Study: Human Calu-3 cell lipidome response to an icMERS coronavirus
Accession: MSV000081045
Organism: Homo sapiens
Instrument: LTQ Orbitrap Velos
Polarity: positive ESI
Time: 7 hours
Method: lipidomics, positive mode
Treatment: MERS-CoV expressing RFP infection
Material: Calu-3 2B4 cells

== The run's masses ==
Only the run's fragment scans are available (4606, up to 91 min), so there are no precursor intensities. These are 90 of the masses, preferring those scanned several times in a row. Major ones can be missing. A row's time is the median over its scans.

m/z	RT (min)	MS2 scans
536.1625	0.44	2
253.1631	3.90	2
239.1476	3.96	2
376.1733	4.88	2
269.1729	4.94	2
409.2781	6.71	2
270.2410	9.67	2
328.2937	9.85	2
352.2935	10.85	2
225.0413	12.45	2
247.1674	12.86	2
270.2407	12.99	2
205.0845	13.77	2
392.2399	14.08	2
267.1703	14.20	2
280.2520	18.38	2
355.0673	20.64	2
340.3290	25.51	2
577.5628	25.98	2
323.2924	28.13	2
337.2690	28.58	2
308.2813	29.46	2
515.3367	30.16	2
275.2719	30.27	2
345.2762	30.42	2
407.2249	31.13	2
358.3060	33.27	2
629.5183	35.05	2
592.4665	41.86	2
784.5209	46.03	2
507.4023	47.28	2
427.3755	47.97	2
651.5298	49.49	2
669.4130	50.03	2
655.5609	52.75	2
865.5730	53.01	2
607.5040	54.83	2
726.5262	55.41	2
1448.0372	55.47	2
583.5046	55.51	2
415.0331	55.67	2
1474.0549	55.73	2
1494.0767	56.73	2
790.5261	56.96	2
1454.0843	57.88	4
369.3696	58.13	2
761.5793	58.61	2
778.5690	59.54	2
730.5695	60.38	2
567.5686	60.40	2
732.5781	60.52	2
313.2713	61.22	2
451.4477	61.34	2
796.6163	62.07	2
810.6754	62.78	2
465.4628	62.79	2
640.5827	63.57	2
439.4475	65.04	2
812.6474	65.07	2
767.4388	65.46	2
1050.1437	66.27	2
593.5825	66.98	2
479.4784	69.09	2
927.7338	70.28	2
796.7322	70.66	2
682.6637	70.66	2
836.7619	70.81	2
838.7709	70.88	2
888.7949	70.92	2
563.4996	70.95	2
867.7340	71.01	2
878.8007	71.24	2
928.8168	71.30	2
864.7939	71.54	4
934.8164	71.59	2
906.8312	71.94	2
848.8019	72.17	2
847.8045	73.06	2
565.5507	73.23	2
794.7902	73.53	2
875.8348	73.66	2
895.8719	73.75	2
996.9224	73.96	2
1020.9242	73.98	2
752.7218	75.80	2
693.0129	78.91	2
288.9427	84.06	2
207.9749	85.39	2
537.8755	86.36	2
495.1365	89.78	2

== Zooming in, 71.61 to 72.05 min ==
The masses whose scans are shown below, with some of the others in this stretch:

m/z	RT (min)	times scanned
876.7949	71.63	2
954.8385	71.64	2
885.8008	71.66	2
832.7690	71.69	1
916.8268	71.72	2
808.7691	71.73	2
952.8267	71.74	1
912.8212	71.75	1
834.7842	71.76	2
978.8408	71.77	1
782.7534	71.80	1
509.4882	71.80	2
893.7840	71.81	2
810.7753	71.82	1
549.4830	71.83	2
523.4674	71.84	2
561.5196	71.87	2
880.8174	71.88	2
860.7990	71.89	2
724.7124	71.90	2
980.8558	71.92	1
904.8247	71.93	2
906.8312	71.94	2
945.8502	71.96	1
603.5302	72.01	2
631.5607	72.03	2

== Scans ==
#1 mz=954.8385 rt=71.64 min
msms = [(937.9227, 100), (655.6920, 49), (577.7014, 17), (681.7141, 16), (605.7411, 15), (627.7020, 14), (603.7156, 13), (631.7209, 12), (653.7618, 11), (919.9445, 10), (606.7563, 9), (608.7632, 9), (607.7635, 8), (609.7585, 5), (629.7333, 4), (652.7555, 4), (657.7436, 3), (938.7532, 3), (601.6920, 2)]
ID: Best ion formula, uncertain: C61H112NO6+. This scan alone may not settle the call.

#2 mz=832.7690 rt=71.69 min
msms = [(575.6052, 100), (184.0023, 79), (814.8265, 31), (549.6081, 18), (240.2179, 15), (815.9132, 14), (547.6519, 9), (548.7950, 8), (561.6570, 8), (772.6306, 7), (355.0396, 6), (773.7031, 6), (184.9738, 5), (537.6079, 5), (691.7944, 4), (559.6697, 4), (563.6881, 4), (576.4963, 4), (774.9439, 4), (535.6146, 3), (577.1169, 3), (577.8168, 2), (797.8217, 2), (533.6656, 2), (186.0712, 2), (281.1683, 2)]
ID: Best ion formula, uncertain: C53H102NO5+.

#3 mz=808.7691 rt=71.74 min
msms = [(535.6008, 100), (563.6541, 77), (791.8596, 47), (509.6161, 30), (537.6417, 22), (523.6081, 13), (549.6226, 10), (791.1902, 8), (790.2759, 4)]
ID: Best ion formula, uncertain: C51H102NO5+.

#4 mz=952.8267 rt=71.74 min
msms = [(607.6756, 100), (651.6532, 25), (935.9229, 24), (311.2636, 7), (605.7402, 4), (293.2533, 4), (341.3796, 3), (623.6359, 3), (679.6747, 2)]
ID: Likely formula C61H106O6 ([M+NH4]+, ion C61H110NO6+). Estimated probability 0.85. Likely class: Glycerolipids.
Peaks:
607.6756 C42H87O+

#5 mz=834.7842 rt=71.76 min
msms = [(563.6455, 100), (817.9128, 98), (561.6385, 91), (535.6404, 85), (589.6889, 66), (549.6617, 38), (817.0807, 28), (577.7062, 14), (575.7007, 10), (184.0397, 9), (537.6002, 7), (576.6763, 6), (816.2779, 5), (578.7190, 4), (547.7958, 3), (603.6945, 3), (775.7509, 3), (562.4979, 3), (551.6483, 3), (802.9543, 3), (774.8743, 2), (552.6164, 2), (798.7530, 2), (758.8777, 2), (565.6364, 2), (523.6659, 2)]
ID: Best ion formula, uncertain: C53H104NO5+.

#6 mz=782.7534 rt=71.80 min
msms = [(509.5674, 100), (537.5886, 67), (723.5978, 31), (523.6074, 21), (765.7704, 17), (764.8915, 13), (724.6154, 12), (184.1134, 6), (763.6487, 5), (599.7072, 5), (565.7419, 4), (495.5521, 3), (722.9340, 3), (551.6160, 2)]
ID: Best ion formula, uncertain: C49H100NO5+. This scan alone may not settle the call.

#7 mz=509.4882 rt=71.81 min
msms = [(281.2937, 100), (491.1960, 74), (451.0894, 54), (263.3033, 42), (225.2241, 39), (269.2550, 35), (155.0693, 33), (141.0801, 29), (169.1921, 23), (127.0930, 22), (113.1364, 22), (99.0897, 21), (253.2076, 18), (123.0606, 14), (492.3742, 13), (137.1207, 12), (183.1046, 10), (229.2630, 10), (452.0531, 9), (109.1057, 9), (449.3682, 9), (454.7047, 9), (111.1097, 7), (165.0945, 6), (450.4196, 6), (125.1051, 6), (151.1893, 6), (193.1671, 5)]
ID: Best ion formula, uncertain: C33H65O3+. This scan alone may not settle the call. Some main peaks are unassigned, so the spectrum may be mixed.

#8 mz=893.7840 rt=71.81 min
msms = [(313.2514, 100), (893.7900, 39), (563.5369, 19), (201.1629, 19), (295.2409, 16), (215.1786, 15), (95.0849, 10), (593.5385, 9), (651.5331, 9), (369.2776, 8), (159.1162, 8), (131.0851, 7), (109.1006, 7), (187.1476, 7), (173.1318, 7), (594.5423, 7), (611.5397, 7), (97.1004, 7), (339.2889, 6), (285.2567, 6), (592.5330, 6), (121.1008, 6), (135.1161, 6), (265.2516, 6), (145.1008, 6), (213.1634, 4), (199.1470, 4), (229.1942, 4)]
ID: By mass alone: 173.1318 C13H17+, 159.1162 C12H15+, 145.1008 C11H13+, 135.1161 C10H15+, 131.0851 C10H11+, 121.1008 C9H13+, 109.1006 C8H13+, 97.1004 C7H13+, 95.0849 C7H11+. No confident formula. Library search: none.

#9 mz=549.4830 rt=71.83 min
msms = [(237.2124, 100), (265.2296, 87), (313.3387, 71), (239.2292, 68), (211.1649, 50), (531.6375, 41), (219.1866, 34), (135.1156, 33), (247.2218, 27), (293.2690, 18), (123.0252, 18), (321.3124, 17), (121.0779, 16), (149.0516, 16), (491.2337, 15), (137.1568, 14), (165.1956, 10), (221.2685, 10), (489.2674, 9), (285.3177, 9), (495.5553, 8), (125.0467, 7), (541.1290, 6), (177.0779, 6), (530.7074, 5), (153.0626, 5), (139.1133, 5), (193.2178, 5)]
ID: Composition C35H65O4+; not identified further. This scan alone may not settle the call.

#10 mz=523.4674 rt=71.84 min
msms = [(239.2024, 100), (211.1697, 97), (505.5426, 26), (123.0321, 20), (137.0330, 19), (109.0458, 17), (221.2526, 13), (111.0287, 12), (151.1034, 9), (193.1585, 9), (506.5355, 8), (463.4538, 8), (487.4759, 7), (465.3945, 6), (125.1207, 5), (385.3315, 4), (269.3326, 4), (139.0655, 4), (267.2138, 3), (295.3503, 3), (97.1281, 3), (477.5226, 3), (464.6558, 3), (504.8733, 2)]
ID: Composition C33H63O4+; not identified further. This scan alone may not settle the call.

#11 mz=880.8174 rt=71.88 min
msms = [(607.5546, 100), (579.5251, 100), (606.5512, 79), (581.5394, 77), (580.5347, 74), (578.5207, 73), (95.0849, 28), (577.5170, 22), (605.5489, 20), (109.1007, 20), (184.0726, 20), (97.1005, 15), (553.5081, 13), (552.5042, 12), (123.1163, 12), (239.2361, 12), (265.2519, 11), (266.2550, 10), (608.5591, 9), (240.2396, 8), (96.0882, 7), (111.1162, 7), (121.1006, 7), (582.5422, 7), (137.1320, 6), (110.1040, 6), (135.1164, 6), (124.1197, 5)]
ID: Best ion formula, uncertain: C55H108NO6+. The selected precursor is its M+2 isotope peak.

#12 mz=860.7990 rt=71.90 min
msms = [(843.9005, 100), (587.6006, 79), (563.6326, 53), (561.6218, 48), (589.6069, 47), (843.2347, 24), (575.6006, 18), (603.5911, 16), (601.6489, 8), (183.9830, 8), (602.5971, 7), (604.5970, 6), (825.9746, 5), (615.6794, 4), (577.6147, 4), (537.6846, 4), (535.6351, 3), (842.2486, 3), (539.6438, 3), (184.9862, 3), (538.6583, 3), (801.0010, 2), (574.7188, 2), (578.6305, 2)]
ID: Best ion formula, uncertain: C55H106NO5+. This scan alone may not settle the call.

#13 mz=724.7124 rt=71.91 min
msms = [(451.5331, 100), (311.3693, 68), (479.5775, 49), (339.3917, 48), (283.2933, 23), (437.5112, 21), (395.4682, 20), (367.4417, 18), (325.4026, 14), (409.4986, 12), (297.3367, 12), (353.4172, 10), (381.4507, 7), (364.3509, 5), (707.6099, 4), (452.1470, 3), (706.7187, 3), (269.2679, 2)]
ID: Best ion formula, uncertain: C46H94NO4+. This scan alone may not settle the call.

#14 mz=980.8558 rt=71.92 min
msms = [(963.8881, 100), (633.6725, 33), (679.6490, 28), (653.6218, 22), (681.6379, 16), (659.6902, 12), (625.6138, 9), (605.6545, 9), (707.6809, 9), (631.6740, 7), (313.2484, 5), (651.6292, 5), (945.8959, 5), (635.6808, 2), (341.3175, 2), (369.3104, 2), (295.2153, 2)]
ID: Best ion formula, uncertain: C63H114NO6+. This scan alone may not settle the call.

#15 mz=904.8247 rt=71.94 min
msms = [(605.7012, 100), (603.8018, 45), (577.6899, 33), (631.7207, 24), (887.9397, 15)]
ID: Best ion formula, uncertain: C57H110NO6+.

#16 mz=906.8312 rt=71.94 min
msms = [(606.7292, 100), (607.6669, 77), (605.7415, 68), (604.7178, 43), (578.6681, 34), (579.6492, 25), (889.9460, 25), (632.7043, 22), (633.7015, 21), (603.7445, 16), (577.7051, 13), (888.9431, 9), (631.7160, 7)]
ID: Best ion formula, uncertain: C57H110NO6+. The selected precursor is its M+2 isotope peak.

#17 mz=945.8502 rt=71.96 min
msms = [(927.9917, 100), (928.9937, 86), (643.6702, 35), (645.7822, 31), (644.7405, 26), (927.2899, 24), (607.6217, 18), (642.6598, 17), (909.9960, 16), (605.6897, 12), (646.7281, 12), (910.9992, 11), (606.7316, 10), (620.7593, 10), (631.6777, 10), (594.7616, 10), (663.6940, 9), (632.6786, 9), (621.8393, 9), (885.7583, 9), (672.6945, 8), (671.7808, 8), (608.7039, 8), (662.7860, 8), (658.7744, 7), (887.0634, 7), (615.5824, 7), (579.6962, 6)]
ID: Best ion formula, uncertain: C59H113N2O6+. This ion alone may not settle the call.

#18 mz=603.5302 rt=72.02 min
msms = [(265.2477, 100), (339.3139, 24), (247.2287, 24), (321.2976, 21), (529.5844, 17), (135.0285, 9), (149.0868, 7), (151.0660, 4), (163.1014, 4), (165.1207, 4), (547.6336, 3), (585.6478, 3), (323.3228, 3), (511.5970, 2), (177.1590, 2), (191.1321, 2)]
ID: Composition C39H71O4+; not identified further. This scan alone may not settle the call. Some main peaks are unassigned, so the spectrum may be mixed.

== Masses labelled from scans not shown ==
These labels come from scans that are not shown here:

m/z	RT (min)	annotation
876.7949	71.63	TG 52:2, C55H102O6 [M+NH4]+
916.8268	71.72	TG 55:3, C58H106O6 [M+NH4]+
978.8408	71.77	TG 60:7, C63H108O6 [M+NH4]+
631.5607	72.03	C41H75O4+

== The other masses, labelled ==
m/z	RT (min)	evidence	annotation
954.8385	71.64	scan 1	tentatively C61H112NO6+
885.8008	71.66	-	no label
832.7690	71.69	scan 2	tentatively C53H102NO5+
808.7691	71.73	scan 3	tentatively C51H102NO5+
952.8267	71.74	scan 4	probably C61H106O6 [M+NH4]+
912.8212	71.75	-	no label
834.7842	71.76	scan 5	tentatively C53H104NO5+
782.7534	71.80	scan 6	tentatively C49H100NO5+
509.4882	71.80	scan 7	tentatively C33H65O3+ (the spectrum may be mixed)
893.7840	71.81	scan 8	no label
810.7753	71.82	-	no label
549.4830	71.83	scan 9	probably C35H65O4+
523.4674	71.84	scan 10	probably C33H63O4+
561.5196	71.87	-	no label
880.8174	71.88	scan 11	perhaps an isotope peak of C55H108NO6+
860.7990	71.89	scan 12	tentatively C55H106NO5+
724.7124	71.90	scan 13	tentatively C46H94NO4+
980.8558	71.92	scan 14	tentatively C63H114NO6+
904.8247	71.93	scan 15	tentatively C57H110NO6+
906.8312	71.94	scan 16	perhaps an isotope peak of C57H110NO6+
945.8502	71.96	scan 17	tentatively C59H113N2O6+
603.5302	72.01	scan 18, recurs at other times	probably C39H71O4+ (the spectrum may be mixed) (perhaps background, or a peak's tail)